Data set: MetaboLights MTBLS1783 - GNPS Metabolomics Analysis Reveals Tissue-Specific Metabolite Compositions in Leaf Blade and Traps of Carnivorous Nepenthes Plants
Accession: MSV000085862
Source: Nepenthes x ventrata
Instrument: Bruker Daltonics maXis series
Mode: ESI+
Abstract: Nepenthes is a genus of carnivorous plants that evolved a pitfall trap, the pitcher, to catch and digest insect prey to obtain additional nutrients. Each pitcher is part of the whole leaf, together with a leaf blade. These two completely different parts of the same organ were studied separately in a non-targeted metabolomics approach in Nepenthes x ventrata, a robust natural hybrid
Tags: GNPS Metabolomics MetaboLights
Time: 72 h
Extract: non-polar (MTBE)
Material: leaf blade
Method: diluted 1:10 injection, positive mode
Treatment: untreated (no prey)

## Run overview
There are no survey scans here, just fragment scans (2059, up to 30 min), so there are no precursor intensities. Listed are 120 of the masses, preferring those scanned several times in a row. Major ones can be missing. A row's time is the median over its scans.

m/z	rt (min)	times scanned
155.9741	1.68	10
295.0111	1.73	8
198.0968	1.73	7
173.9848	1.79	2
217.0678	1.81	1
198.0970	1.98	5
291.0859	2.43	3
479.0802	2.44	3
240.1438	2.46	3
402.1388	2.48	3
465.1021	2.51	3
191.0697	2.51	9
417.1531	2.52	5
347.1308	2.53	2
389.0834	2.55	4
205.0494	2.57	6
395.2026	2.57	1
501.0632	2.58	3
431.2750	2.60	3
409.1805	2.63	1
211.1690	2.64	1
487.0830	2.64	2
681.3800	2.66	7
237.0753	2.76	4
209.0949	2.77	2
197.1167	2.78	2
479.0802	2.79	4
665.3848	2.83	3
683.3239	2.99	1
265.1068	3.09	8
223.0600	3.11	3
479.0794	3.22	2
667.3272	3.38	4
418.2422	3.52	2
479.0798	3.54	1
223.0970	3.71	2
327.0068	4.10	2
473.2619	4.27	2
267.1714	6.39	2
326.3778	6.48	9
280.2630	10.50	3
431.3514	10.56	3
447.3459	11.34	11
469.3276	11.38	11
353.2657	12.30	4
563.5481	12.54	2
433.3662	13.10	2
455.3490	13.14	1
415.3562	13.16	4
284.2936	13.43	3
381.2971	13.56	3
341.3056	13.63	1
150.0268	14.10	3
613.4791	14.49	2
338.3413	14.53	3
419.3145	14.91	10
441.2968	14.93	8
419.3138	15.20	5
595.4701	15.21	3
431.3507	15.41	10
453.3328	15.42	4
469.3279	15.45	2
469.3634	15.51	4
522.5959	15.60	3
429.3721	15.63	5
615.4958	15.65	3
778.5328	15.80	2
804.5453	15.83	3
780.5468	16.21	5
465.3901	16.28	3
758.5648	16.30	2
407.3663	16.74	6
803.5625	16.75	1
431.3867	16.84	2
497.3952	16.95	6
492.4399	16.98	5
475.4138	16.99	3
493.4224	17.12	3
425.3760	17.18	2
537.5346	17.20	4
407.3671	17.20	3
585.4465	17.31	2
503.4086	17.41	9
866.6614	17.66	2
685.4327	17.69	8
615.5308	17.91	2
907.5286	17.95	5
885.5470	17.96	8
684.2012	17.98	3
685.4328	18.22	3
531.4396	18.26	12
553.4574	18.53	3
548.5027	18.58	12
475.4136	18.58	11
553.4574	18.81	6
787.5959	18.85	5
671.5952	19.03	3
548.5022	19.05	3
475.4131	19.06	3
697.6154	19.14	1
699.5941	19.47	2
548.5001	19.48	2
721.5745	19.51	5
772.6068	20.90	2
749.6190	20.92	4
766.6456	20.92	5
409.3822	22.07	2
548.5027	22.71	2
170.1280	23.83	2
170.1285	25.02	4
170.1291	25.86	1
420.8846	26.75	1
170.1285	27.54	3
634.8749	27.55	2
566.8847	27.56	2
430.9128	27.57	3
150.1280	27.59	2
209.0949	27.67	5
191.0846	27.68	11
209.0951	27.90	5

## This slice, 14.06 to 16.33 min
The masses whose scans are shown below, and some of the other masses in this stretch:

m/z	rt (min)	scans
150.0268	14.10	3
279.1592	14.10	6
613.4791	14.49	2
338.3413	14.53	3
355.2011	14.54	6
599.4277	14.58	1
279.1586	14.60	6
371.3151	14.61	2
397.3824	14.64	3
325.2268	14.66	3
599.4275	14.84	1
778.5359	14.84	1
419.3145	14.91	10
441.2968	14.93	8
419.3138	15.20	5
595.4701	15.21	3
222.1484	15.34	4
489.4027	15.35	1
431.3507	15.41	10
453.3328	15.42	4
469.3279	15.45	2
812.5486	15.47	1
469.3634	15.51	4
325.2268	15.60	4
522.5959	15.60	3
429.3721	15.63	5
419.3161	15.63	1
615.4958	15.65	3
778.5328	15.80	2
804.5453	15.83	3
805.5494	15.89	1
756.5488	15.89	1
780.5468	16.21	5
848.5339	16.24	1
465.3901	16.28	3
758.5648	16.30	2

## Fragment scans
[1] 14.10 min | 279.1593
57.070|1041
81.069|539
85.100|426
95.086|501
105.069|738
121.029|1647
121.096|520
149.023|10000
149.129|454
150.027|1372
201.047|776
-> Ion C16H23O4+, likely [M+H]+ of C16H22O4; structure open.
Annotated peaks: 57.070 C4H9+; 81.069 C6H9+; 85.100 C6H13+; 95.086 C7H11+; 105.069 C8H9+; 121.029 C7H5O2+; 149.023 C8H5O3+
Ranked candidates for C16H22O4 [M+H]+: Diisobutyl phthalate, CC(C)COC(=O)c1ccccc1C(=O)OCC(C)C (0.17); Dibutyl phthalate, CCCCOC(=O)c1ccccc1C(=O)OCCCC (0.13); Octyl hydrogen phthalate, CCCCCCCCOC(=O)c1ccccc1C(=O)O (0.05); not listed (0.65)

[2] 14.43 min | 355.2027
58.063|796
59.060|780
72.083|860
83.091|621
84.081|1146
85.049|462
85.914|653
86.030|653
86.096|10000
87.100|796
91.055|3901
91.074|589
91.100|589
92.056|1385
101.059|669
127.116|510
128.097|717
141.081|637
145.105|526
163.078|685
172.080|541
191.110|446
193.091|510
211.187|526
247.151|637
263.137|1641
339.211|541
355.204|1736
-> Best ion formula, uncertain: C21H27N2O3+. A better scan would help confirm this.
Annotated peaks: 59.060 C2H7N2+; 84.081 C5H10N+; 86.096 C5H12N+; 91.055 C7H7+; 91.074 C4H11O2+; 101.059 C5H9O2+; 263.137 C14H19N2O3+ (loss of C7H8); 355.204 C21H27N2O3+ (precursor)

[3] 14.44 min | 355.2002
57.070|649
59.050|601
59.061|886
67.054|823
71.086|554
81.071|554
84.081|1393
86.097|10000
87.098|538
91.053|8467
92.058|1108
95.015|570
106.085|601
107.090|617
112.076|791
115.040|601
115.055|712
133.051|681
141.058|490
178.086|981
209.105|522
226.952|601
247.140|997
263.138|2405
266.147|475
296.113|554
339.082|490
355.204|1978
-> Best ion formula, uncertain: C21H27N2O3+. A better scan would help confirm this.
Annotated peaks: 57.070 C4H9+; 59.050 C3H7O+; 59.061 C2H7N2+; 67.054 C5H7+; 71.086 C5H11+; 81.071 C6H9+; 84.081 C5H10N+; 86.097 C5H12N+; 91.053 C7H7+; 106.085 C4H12NO2+; 112.076 C6H10NO+; 115.040 C5H7O3+; 115.055 C9H7+; 178.086 C10H12NO2+; 263.138 C14H19N2O3+ (loss of C7H8); 355.204 C21H27N2O3+ (precursor)

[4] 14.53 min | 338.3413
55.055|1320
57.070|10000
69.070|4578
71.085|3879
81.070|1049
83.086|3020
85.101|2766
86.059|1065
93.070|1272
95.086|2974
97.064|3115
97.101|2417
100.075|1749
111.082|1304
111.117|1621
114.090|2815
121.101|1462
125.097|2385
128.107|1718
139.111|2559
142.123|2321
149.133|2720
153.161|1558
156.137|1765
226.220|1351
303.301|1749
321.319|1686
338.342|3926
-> Ion C22H44NO+, likely [M+H]+ of C22H43NO; structure open. Likely class: Fatty Acyls.
Annotated peaks: 55.055 C4H7+; 57.070 C4H9+; 69.070 C5H9+; 71.085 C5H11+; 81.070 C6H9+; 83.086 C6H11+; 85.101 C6H13+; 86.059 C4H8NO+; 93.070 C7H9+; 95.086 C7H11+; 97.064 C6H9O+; 97.101 C7H13+; 100.075 C5H10NO+; 111.117 C8H15+; 121.101 C9H13+; 125.097 C8H13O+; 128.107 C7H14NO+; 139.111 C9H15O+; 142.123 C8H16NO+; 149.133 C11H17+; 338.342 C22H44NO+ (precursor)

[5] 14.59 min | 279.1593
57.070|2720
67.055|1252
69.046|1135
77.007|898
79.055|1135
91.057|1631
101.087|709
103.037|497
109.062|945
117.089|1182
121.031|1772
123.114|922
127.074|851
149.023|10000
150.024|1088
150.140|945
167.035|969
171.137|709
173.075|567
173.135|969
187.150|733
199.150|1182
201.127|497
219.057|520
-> Ion C16H23O4+, likely [M+H]+ of C16H22O4; structure open. Likely class: Benzene and substituted derivatives.
Annotated peaks: 57.070 C4H9+; 67.055 C5H7+; 79.055 C6H7+; 149.023 C8H5O3+; 167.035 C8H7O4+; 171.137 C10H19O2+; 201.127 C14H17O+ (loss of C2H6O3)
Ranked candidates for C16H22O4 [M+H]+: Diisobutyl phthalate, CC(C)COC(=O)c1ccccc1C(=O)OCC(C)C (0.15); not listed (0.85)

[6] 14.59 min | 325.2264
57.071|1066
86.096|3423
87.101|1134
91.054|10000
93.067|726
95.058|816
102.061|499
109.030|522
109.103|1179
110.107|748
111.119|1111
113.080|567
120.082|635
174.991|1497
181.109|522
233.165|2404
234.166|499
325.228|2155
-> The ion is C21H29N2O+. A better scan would help confirm this.
Annotated peaks: 86.096 C5H12N+; 91.054 C7H7+; 233.165 C14H21N2O+ (loss of C7H8); 325.228 C21H29N2O+ (precursor)

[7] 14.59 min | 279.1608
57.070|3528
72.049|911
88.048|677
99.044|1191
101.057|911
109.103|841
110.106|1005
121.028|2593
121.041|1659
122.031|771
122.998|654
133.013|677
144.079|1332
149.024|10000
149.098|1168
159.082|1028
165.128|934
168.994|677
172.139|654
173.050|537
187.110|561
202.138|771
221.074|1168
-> Small ions: 57.070 C4H9+. Ranked ion formulas (unconfirmed): C13H27O4S+ 0.14. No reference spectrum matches.

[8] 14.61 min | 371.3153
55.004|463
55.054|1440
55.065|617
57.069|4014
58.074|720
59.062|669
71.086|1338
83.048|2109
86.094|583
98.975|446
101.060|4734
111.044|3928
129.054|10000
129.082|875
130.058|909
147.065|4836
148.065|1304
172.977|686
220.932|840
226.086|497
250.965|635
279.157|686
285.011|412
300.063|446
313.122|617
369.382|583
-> Likely Di(2-ethylhexyl) adipate, CCCCC(CC)COC(=O)CCCCC(=O)OCC(CC)CCCC (C22H42O4, [M+H]+). Likely class: Fatty Acyls.
Annotated peaks: 55.054 C4H7+; 57.069 C4H9+ (piece *CCCC); 71.086 C5H11+; 101.060 C5H9O2+; 111.044 C6H7O2+; 129.054 C6H9O3+; 147.065 C6H11O4+
Ranked candidates for C22H42O4 [M+H]+: Di(2-ethylhexyl) adipate, CCCCC(CC)COC(=O)CCCCC(=O)OCC(CC)CCCC (0.86); not listed (0.14)

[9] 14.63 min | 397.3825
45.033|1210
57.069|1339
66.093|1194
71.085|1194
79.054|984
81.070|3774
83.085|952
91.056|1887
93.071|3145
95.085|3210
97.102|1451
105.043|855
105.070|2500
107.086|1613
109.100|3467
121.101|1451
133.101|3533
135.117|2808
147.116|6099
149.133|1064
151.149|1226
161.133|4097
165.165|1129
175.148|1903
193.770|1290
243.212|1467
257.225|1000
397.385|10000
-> Best ion formula, uncertain: C29H49+.
Annotated peaks: 57.069 C4H9+; 71.085 C5H11+; 79.054 C6H7+; 81.070 C6H9+; 83.085 C6H11+; 93.071 C7H9+; 95.085 C7H11+; 97.102 C7H13+; 105.070 C8H9+; 107.086 C8H11+; 109.100 C8H13+; 121.101 C9H13+; 133.101 C10H13+; 135.117 C10H15+; 147.116 C11H15+; 149.133 C11H17+; 161.133 C12H17+; 175.148 C13H19+; 243.212 C18H27+; 257.225 C19H29+; 397.385 C29H49+ (precursor)

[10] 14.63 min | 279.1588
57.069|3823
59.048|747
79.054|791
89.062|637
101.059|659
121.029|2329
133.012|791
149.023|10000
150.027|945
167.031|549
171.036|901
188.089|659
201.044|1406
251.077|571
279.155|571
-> Ion C16H23O4+, likely [M+H]+ of C16H22O4; structure open. Likely class: Benzene and substituted derivatives.
Annotated peaks: 57.069 C4H9+; 59.048 C3H7O+; 79.054 C6H7+; 101.059 C5H9O2+; 121.029 C7H5O2+; 149.023 C8H5O3+
Ranked candidates for C16H22O4 [M+H]+: Diisobutyl phthalate, CC(C)COC(=O)c1ccccc1C(=O)OCC(C)C (0.23); Dibutyl phthalate, CCCCOC(=O)c1ccccc1C(=O)OCCCC (0.11); O=C1CCC2(CC1)OOC1(O2)C2CC3CC(C2)CC1C3 (0.03); not listed (0.63)

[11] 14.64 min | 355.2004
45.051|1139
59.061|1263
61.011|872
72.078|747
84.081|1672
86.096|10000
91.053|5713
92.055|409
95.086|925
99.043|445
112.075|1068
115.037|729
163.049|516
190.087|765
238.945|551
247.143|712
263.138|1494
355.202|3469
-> Best ion formula, uncertain: C21H27N2O3+. A better scan would help confirm this.
Annotated peaks: 59.061 C2H7N2+; 84.081 C5H10N+; 86.096 C5H12N+; 91.053 C7H7+; 95.086 C7H11+; 99.043 C5H7O2+; 112.075 C6H10NO+; 163.049 C8H7N2O2+; 190.087 C11H12NO2+; 247.143 C14H19N2O2+; 263.138 C14H19N2O3+ (loss of C7H8); 355.202 C21H27N2O3+ (precursor)

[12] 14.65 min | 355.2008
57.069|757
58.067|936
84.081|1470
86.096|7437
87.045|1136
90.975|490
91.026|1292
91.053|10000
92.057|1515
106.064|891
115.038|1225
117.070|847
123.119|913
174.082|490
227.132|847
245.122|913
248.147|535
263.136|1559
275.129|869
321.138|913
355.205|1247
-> The ion is C21H27N2O3+. A better scan would help confirm this.
Annotated peaks: 57.069 C4H9+; 84.081 C5H10N+; 86.096 C5H12N+; 87.045 C4H7O2+; 91.053 C7H7+; 106.064 C7H8N+; 115.038 C5H7O3+; 117.070 C9H9+; 355.205 C21H27N2O3+ (precursor)

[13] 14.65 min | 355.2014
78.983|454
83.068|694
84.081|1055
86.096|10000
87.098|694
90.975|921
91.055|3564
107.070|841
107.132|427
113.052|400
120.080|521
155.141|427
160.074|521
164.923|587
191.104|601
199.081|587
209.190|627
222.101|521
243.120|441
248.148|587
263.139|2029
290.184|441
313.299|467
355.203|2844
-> Best ion formula, uncertain: C21H27N2O3+. A better scan would help confirm this.
Annotated peaks: 84.081 C5H10N+; 86.096 C5H12N+; 91.055 C7H7+; 107.070 C4H11O3+; 120.080 C8H10N+; 263.139 C14H19N2O3+ (loss of C7H8); 355.203 C21H27N2O3+ (precursor)

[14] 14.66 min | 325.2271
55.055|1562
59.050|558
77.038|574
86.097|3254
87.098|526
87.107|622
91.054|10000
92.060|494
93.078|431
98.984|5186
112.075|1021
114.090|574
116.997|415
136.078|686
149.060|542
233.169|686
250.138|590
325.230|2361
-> Likely Denatonium, CC[N+](CC)(CC(=O)Nc1c(C)cccc1C)Cc1ccccc1 (C21H29N2O, [M]+). Likely class: Carboxylic acids and derivatives.
Annotated peaks: 55.055 C4H7+; 59.050 C3H7O+; 77.038 C6H5+ phenyl; 86.097 C5H12N+; 91.054 C7H7+ benzyl/tropylium; 112.075 C6H10NO+; 114.090 C6H12NO+; 325.230 C21H29N2O+ (precursor)
Ranked candidates for C21H29N2O [M]+: Denatonium, CC[N+](CC)(CC(=O)Nc1c(C)cccc1C)Cc1ccccc1 (0.86); not listed (0.14)

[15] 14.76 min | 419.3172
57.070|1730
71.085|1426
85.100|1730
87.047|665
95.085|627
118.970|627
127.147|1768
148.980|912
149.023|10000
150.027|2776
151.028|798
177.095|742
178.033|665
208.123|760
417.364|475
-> Ion C26H43O4+, likely [M+H]+ of C26H42O4; structure open. Likely class: Benzene and substituted derivatives. A better scan would help confirm this.
Annotated peaks: 57.070 C4H9+; 71.085 C5H11+; 85.100 C6H13+; 95.085 C7H11+; 149.023 C8H5O3+
Ranked candidates for C26H42O4 [M+H]+: Diisononyl phthalate, CC(C)CCCCCCOC(=O)c1ccccc1C(=O)OCCCCCCC(C)C (0.23); bis(4,6-dimethylheptyl) benzene-1,2-dicarboxylate, CC(C)CC(C)CCCOC(=O)c1ccccc1C(=O)OCCCC(C)CC(C)C (0.10); Bis(3,5,5-trimethylhexyl) phthalate, CC(CCOC(=O)c1ccccc1C(=O)OCCC(C)CC(C)(C)C)CC(C)(C)C (0.07); CC(C)CCCCCCOC(=O)c1ccccc1C(=O)OCCC(C)CC(C)(C)C (0.07); bis(2,6-dimethylheptyl) benzene-1,2-dicarboxylate, CC(C)CCCC(C)COC(=O)c1ccccc1C(=O)OCC(C)CCCC(C)C (0.06); not listed (0.47)

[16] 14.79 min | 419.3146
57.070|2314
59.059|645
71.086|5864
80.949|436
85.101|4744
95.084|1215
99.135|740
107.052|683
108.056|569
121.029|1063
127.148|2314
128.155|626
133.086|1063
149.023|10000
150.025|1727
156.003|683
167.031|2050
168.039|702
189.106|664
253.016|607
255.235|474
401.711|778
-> Ion C26H43O4+, likely [M+H]+ of C26H42O4; structure open.
Annotated peaks: 57.070 C4H9+; 71.086 C5H11+; 85.101 C6H13+; 121.029 C7H5O2+; 127.148 C9H19+; 149.023 C8H5O3+

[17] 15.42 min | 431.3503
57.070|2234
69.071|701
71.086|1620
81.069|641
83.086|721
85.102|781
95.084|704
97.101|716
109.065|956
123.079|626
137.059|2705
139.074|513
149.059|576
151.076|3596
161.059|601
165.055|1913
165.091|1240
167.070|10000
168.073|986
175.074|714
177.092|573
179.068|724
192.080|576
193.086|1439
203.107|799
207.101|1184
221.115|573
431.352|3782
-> The ion is C28H47O3+.
Annotated peaks: 57.070 C4H9+; 69.071 C5H9+; 71.086 C5H11+; 81.069 C6H9+; 83.086 C6H11+; 85.102 C6H13+; 95.084 C7H11+; 97.101 C7H13+; 109.065 C7H9O+; 123.079 C8H11O+; 137.059 C8H9O2+; 139.074 C8H11O2+; 149.059 C9H9O2+; 151.076 C9H11O2+; 161.059 C10H9O2+; 165.055 C9H9O3+; 165.091 C10H13O2+; 167.070 C9H11O3+; 175.074 C11H11O2+; 177.092 C11H13O2+; 193.086 C11H13O3+; 203.107 C13H15O2+; 207.101 C12H15O3+; 221.115 C13H17O3+; 431.352 C28H47O3+ (precursor)

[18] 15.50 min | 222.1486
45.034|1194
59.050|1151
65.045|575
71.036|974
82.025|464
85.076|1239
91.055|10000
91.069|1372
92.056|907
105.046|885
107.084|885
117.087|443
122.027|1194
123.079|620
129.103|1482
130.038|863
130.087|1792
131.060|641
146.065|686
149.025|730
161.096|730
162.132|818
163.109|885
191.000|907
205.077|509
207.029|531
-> Best ion formula, uncertain: C13H20NO2+.
Annotated peaks: 45.034 C2H5O+; 59.050 C3H7O+; 91.055 C7H7+; 123.079 C8H11O+ (loss of C5H9NO); 130.087 C6H12NO2+ (loss of C7H8); 161.096 C11H13O+ (loss of C2H7NO)

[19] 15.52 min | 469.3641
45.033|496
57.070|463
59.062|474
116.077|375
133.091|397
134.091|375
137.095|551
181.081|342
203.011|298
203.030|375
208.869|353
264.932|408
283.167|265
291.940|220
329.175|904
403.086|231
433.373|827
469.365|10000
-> Small ions: 57.070 C4H9+, 45.033 C2H5O+. No confident formula. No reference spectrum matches.

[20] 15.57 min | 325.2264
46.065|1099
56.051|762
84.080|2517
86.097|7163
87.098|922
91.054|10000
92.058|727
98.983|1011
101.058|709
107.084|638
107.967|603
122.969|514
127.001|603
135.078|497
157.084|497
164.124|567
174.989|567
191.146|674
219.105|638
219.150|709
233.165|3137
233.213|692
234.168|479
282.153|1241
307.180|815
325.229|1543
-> Tentative: Denatonium (C21H29N2O, [M]+), C(C)[N+](CC)(CC(=O)Nc1c(C)cccc1C)Cc1ccccc1, or a close isomer. Compound class: Organic acids and derivatives > Carboxylic acids and derivatives.
Annotated peaks: 56.051 C3H6N+; 84.080 C5H10N+; 86.097 C5H12N+; 91.054 C7H7+; 233.165 C14H21N2O+ (loss of C7H8); 325.229 C21H29N2O+ (precursor)

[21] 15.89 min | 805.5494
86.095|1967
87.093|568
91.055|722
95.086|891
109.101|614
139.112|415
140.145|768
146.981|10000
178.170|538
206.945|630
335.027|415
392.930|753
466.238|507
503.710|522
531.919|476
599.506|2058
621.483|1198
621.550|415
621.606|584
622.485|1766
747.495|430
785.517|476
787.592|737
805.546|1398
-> A weak lead: PC O-36:5;O, C44H80NO8P, [M+Na]+. What was isolated is the M+1 isotope of that ion.

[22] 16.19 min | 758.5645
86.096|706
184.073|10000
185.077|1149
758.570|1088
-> PC 34:2, C42H80NO8P, [M+H]+; phosphatidylcholine by its class-specific fragments. Sum composition; the individual chains are not resolved.
Annotated peaks: 86.096 C5H12N+; 184.073 C5H15NO4P+; 758.570 C42H81NO8P+ (precursor)

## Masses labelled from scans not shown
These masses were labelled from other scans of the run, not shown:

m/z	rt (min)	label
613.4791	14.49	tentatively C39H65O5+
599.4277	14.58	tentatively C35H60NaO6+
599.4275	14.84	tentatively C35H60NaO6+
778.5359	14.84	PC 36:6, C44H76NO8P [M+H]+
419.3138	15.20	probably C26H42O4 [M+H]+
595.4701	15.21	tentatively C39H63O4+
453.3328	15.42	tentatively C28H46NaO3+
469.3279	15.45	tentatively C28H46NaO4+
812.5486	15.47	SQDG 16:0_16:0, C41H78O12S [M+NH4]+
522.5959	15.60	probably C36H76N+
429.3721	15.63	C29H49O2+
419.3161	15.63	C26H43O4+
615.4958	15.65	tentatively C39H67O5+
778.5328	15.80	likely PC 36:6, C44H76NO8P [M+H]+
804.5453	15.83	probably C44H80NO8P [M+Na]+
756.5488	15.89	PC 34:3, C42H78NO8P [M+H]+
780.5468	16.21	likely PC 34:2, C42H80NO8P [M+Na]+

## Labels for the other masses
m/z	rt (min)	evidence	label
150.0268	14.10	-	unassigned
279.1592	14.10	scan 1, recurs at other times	probably C16H22O4 [M+H]+ (perhaps background, or a peak's tail)
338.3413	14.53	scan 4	probably C22H43NO [M+H]+
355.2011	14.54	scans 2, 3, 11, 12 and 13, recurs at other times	tentatively C21H27N2O3+ (perhaps background, or a peak's tail)
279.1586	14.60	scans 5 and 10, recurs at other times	probably C16H22O4 [M+H]+ (perhaps background, or a peak's tail)
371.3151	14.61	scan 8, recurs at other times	likely Di(2-ethylhexyl) adipate, C22H42O4 [M+H]+, usually a lab contaminant (perhaps background, or a peak's tail)
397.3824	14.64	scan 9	tentatively C29H49+
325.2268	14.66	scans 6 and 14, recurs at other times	likely Denatonium, C21H29N2O [M]+, usually a lab contaminant (perhaps background, or a peak's tail)
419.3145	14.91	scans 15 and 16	probably C26H42O4 [M+H]+
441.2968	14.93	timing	probably [M+Na]+ of the molecule that gives 419.3145 (C26H42O4)
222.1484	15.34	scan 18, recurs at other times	tentatively C13H20NO2+ (perhaps background, or a peak's tail)
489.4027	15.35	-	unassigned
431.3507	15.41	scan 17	C28H47O3+
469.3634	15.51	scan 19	unassigned
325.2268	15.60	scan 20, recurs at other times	tentatively Denatonium or an isomer, C21H29N2O [M]+, usually a lab contaminant (perhaps background, or a peak's tail)
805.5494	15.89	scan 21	perhaps an isotope peak of C44H80NNaO8P+
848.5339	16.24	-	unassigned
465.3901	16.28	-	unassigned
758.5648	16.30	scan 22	PC 34:2, C42H80NO8P [M+H]+

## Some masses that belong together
- At 14.91 min, 2 masses probably come from one molecule, C26H42O4: 419.3145 [M+H]+ and 441.2968 [M+Na]+.